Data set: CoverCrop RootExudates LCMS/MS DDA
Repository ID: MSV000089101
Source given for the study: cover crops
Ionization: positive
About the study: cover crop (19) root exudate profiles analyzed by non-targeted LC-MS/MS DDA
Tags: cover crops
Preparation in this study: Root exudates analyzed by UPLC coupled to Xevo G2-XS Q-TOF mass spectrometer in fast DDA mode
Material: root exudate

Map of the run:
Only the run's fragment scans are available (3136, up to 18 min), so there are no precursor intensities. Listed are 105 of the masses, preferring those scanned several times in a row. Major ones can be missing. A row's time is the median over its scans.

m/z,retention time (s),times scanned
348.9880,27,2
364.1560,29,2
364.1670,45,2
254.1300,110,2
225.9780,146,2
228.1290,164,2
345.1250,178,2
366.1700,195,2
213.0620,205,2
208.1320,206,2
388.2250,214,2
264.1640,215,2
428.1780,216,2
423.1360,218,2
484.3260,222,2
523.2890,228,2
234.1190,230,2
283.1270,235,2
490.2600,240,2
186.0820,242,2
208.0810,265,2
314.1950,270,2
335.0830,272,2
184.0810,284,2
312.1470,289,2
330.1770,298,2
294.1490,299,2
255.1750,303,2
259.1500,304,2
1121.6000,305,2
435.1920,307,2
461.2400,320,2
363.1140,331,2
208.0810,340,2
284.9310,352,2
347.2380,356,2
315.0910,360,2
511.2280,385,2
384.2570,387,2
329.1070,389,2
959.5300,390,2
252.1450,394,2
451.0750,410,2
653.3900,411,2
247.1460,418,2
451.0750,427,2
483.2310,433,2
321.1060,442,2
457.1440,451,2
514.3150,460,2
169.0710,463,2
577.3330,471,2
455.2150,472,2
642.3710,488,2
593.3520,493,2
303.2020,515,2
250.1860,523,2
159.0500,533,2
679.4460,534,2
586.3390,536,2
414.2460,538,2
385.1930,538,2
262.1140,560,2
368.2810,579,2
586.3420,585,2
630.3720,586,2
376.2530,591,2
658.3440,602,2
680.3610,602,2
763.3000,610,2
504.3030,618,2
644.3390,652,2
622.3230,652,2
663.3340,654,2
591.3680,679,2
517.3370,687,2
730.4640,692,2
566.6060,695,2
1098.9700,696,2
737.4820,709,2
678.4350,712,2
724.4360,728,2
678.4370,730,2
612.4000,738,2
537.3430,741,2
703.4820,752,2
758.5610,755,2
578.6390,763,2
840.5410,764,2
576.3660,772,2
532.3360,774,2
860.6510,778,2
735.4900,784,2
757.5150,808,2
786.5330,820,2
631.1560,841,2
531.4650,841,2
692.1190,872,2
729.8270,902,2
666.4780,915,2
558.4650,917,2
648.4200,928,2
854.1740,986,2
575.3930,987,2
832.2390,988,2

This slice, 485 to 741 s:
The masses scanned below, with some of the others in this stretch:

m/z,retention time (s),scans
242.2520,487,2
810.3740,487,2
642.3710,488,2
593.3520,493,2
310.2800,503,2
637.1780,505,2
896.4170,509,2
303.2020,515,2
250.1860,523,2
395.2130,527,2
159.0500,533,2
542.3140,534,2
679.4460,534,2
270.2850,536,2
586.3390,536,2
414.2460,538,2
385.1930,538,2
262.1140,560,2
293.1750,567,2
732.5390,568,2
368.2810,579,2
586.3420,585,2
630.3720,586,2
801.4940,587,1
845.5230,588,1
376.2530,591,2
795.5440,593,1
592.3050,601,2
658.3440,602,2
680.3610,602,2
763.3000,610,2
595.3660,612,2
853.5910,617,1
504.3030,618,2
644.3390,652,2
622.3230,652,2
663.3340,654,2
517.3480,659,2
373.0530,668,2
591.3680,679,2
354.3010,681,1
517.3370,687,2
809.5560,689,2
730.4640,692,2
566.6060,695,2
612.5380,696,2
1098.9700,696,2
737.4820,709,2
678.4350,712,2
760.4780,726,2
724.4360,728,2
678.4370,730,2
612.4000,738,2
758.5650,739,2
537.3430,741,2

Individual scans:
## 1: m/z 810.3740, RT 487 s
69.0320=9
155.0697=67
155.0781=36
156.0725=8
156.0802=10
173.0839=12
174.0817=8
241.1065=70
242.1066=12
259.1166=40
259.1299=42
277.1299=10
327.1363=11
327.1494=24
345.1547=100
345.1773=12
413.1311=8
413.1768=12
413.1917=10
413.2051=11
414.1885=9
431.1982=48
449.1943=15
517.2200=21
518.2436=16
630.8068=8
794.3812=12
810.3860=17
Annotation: Composition C36H60NO19+; not identified further. This scan alone may not settle the call. Estimated probability 0.90.
Peak formulas, by exact mass:
  518.2436 C20H40NO14+
  431.1982 C31H27O2+
  413.1917 C31H25O+
  345.1773 C13H29O10+
  345.1547 C16H25O8+
  327.1363 C23H19O2+
  277.1299 C12H21O7+
  259.1166 C12H19O6+
  241.1065 C12H17O5+
  155.0697 C8H11O3+
  69.0320 C4H5O+

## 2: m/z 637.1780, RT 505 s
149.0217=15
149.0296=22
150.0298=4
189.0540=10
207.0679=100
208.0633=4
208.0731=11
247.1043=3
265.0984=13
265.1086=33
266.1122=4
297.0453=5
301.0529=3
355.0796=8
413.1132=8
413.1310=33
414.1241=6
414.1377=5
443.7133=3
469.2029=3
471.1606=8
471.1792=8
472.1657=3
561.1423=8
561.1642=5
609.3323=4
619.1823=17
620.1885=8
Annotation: Ion formula probably C29H33O16+. Some main peaks are unassigned, so the spectrum may be mixed.

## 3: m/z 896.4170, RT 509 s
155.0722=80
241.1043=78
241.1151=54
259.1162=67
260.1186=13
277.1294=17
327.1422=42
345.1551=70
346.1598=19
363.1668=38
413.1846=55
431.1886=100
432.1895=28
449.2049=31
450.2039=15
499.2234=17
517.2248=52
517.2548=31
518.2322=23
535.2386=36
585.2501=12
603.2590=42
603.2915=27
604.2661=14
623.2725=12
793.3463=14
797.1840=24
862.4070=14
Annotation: Ion formula probably C40H66NO21+. Another ion of the same compound would help confirm this. Estimated probability 0.52.
Peak formulas, by exact mass:
  793.3463 C36H57O19+
  623.2725 C24H47O18+
  603.2915 C25H47O16+
  603.2590 C28H43O14+
  585.2501 C28H41O13+
  535.2386 C24H39O13+
  517.2248 C24H37O12+
  363.1668 C16H27O9+
  345.1551 C16H25O8+
  327.1422 C16H23O7+
  277.1294 C12H21O7+
  259.1162 C12H19O6+

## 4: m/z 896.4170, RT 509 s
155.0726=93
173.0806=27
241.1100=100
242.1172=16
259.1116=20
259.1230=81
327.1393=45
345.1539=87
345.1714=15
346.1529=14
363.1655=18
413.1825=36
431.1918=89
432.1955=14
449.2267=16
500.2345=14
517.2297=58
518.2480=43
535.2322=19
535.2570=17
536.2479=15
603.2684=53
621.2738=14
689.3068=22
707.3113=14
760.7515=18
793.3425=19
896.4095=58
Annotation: Ion formula probably C40H66NO21+. Another ion of the same compound would help confirm this. Estimated probability 0.59.
Peak formulas, by exact mass:
  896.4095 precursor
  793.3425 C36H57O19+
  707.3113 C32H51O17+
  621.2738 C28H45O15+
  603.2684 C28H43O14+
  536.2479 C27H38NO10+
  518.2480 C20H40NO14+
  517.2297 C24H37O12+
  500.2345 C20H38NO13+
  431.1918 C20H31O10+
  413.1825 C20H29O9+
  363.1655 C16H27O9+
  346.1529 C15H24NO8+
  345.1714 C20H25O5+
  345.1539 C16H25O8+
  327.1393 C23H19O2+
  259.1116 C19H15O+
  242.1172 C15H16NO2+
  173.0806 C8H13O4+

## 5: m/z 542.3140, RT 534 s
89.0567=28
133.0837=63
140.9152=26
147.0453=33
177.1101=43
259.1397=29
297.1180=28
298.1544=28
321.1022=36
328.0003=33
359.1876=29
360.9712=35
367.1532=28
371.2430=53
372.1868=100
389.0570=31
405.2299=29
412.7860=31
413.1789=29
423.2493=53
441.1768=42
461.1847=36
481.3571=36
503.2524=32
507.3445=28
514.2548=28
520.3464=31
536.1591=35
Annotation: Ion formula probably C25H44N5O8+. The call may need more than this one scan. Estimated probability 0.55.
Peak formulas, by exact mass:
  423.2493 C22H35N2O6+
  372.1868 C15H26N5O6+
  371.2430 C20H35O6+
  367.1532 C17H23N2O7+
  321.1022 C10H17N4O8+
  298.1544 C17H20N3O2+
  297.1180 C12H17N4O5+
  259.1397 C10H19N4O4+
  147.0453 C9H7O2+

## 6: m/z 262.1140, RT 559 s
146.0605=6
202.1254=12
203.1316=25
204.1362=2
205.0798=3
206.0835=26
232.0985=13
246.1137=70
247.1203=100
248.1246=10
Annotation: Reads as calcium adduct ion (CaC10H24NO2S+). Estimated probability 0.55.

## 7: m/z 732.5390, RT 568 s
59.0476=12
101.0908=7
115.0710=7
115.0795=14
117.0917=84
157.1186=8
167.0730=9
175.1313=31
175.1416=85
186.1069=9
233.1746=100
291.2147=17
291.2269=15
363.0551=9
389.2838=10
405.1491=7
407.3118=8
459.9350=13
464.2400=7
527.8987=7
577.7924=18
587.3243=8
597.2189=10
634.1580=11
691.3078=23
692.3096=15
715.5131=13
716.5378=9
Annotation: [M+NH4]+ of C36H74O13; best candidate, uncertain: PPG (12), CC(O)COC(C)COC(C)COC(C)COC(C)COC(C)COC(C)COC(C)COC(C)COC(C)COC(C)COC(C)CO. Estimated probability 0.50. Class: Organooxygen compounds. This scan alone may not settle the call.
Peak formulas, by exact mass:
  715.5131 C36H75O13+ loss of NH3
  389.2838 C28H37O+
  291.2147 C15H31O5+
  233.1746 C12H25O4+
  175.1313 C9H19O3+
  117.0917 C6H13O2+
  59.0476 C3H7O+
Ranked candidates for C36H74O13 [M+NH4]+:
  PPG (12), CC(O)COC(C)COC(C)COC(C)COC(C)COC(C)COC(C)COC(C)COC(C)COC(C)COC(C)COC(C)CO, p=50%
  not listed, p=50%

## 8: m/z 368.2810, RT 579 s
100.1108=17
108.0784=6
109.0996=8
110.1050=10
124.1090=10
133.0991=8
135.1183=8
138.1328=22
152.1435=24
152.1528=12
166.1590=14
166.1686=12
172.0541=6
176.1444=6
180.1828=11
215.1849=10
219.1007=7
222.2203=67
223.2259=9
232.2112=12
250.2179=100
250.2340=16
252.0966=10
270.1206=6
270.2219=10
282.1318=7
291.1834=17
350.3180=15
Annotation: Ion formula probably C21H38NO4+. Estimated probability 0.54.
Peak formulas, by exact mass:
  270.2219 C19H28N+
  250.2179 C16H28NO+
  222.2203 C15H28N+
  176.1444 C12H18N+
  166.1590 C11H20N+
  152.1435 C10H18N+
  135.1183 C10H15+
  109.0996 C8H13+
  100.1108 C6H14N+

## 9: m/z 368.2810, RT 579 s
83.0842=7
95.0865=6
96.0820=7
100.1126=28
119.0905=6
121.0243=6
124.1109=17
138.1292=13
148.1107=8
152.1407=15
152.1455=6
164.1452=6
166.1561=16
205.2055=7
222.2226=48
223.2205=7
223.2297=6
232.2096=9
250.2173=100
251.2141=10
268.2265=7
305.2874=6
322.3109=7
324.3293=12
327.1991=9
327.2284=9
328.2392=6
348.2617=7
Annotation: Ion formula probably C21H38NO4+. Estimated probability 0.81.
Peak formulas, by exact mass:
  268.2265 C16H30NO2+
  250.2173 C16H28NO+
  222.2226 C15H28N+
  148.1107 C10H14N+
  138.1292 C9H16N+
  124.1109 C8H14N+
  100.1126 C6H14N+
  96.0820 C6H10N+
  95.0865 C7H11+
  83.0842 C6H11+

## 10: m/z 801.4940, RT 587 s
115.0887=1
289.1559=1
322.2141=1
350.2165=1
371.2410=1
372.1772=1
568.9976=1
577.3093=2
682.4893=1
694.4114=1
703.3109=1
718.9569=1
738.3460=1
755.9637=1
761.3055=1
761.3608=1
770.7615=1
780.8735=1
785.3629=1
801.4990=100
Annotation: Ion formula probably C40H74NaO14+. Another ion of the same compound would help confirm this.

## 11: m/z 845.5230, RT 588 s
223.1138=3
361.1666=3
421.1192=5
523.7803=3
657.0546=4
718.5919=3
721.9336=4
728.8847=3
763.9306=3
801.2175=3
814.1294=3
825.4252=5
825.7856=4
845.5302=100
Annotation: Ion formula probably C42H78NaO15+. Another ion of the same compound would help confirm this.

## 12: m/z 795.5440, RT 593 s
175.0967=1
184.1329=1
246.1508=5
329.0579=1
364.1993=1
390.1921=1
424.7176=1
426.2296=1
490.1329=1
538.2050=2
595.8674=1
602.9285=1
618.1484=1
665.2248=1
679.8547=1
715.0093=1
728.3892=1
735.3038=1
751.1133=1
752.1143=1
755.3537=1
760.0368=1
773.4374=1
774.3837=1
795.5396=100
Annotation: Ion formula probably C39H80NaO14+. Another ion of the same compound would help confirm this.

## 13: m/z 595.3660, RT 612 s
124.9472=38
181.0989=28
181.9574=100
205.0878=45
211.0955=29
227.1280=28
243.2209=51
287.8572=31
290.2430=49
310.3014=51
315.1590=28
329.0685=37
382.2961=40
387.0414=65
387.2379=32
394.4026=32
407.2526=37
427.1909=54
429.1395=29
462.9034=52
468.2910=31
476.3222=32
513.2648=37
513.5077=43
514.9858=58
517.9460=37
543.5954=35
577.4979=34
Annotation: Ion formula probably C34H52NaO7+. Another ion of the same compound would help confirm this.

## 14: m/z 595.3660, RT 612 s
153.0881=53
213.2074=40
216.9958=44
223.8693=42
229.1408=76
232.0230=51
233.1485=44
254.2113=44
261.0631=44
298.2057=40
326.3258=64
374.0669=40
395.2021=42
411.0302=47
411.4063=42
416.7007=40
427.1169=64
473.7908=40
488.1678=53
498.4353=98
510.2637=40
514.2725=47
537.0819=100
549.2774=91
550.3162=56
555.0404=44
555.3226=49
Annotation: Ion formula probably C34H52NaO7+. Another ion of the same compound would help confirm this.

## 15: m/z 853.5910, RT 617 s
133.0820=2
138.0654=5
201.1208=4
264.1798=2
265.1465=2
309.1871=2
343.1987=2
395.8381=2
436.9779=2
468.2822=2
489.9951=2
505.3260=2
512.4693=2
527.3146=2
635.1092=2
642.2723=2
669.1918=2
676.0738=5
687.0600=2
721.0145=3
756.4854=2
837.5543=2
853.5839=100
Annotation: Ion formula probably C42H86NaO15+. Another ion of the same compound would help confirm this.

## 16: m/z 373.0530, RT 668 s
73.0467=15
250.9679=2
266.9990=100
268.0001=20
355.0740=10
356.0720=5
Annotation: Likely siloxane background ion. Estimated probability 0.95.

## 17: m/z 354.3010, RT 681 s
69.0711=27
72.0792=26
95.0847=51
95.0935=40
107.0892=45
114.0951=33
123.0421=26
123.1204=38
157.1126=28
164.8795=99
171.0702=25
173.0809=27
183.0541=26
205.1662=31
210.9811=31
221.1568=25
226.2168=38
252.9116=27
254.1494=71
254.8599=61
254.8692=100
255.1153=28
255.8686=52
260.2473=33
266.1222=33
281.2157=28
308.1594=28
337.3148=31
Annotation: Ion formula probably C21H40NO3+. This scan alone may not settle the call. Some main peaks are unassigned, so the spectrum may be mixed.

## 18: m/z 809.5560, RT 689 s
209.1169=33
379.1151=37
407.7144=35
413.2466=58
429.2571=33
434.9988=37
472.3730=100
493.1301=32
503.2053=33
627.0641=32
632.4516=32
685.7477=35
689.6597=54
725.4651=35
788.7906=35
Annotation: Ion formula probably C40H82NaO14+. Another ion of the same compound would help confirm this.

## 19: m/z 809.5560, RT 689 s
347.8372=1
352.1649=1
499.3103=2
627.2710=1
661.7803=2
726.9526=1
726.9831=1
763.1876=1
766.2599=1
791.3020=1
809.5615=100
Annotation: Ion formula probably C40H82NaO14+. Another ion of the same compound would help confirm this.

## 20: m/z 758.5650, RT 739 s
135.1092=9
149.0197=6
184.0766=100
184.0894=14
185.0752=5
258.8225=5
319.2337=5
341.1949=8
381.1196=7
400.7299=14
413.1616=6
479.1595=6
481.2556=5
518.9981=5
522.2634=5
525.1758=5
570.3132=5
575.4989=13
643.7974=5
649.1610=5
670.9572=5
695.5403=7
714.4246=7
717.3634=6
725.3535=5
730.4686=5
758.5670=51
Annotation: C42H81NO8P+; most likely C42H80NO8P as [M+H]+. No structure assigned. Estimated probability 0.90.
Peak formulas, by exact mass:
  758.5670 precursor
  184.0766 C12H10NO+

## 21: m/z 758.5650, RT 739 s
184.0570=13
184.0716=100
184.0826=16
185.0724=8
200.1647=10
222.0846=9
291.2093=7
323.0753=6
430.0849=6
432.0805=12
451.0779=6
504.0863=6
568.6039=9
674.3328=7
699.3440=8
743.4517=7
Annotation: Ion formula probably C42H81NO8P+. Estimated probability 0.79.
Peak formulas, by exact mass:
  568.6039 C37H78NO2+
  200.1647 C11H22NO2+
  184.0716 C5H15NO4P+

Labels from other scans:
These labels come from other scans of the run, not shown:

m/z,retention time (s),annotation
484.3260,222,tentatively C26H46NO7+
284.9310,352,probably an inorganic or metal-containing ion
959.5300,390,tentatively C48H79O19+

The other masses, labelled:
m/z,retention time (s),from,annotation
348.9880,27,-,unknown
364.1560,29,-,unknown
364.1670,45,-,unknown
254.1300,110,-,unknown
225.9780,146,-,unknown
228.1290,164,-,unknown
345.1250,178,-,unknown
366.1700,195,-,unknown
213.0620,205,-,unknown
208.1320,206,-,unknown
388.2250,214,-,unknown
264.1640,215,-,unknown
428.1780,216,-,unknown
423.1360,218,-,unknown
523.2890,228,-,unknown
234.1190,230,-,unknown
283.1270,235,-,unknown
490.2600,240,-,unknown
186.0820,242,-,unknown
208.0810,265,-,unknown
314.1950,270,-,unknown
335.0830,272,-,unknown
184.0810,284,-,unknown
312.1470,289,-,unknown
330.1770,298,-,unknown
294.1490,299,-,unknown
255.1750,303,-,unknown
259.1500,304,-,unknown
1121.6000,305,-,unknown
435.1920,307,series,"probably a PEG-type polymer or detergent, one of a series with steps of C2H4O"
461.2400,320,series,"probably a PEG-type polymer or detergent, one of a series with steps of C2H4O"
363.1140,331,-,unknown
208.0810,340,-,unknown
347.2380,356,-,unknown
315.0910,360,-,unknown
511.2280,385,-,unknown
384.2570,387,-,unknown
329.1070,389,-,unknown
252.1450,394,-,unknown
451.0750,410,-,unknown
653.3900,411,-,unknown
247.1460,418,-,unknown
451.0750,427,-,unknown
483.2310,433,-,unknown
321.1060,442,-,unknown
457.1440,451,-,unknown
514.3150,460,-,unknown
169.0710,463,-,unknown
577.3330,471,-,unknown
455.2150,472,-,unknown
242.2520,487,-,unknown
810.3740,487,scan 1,probably C36H60NO19+
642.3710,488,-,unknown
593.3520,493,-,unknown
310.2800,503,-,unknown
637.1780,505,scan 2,tentatively C29H33O16+ (the spectrum may be mixed)
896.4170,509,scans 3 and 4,tentatively C40H66NO21+
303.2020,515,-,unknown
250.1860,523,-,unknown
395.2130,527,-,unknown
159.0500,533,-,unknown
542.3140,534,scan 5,tentatively C25H44N5O8+
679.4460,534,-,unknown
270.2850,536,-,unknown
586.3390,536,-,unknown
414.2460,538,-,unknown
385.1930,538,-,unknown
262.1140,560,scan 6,probably a calcium adduct ion
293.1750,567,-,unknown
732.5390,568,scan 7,"tentatively PPG (12), C36H74O13 [M+NH4]+, usually a lab contaminant"
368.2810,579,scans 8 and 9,tentatively C21H38NO4+
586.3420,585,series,"probably a PEG-type polymer or detergent, one of a series with steps of C2H4O"
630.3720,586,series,"probably a PEG-type polymer or detergent, one of a series with steps of C2H4O"
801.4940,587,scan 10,tentatively C40H74NaO14+
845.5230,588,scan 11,tentatively C42H78NaO15+
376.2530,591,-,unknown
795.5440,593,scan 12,tentatively C39H80NaO14+
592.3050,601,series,"probably a PEG-type polymer or detergent, one of a series with steps of C2H4O"
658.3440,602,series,"probably a PEG-type polymer or detergent, one of a series with steps of C2H4O"
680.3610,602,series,"probably a PEG-type polymer or detergent, one of a series with steps of C2H4O"
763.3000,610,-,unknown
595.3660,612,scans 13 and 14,tentatively C34H52NaO7+
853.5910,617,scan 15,tentatively C42H86NaO15+
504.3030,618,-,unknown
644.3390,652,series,"probably a PEG-type polymer or detergent, one of a series with steps of C2H4O"
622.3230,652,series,"probably a PEG-type polymer or detergent, one of a series with steps of C2H4O"
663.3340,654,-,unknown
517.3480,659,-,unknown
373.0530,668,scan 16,probably a siloxane background ion
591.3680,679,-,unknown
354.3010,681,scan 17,tentatively C21H40NO3+ (the spectrum may be mixed)
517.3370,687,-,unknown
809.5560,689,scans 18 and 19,tentatively C40H82NaO14+
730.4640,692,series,"probably a PEG-type polymer or detergent, one of a series with steps of C2H4O"
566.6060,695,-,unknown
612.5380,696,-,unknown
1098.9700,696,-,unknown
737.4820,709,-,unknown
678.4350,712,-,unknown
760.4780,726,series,"probably a PEG-type polymer or detergent, one of a series with steps of C2H4O"
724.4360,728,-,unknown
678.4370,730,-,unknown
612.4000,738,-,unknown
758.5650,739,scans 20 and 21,probably C42H80NO8P [M+H]+
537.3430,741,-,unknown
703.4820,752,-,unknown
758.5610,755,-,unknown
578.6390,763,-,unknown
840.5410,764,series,"probably a PEG-type polymer or detergent, one of a series with steps of C2H4O"
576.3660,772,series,"probably a PEG-type polymer or detergent, one of a series with steps of C2H4O"
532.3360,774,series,"probably a PEG-type polymer or detergent, one of a series with steps of C2H4O"
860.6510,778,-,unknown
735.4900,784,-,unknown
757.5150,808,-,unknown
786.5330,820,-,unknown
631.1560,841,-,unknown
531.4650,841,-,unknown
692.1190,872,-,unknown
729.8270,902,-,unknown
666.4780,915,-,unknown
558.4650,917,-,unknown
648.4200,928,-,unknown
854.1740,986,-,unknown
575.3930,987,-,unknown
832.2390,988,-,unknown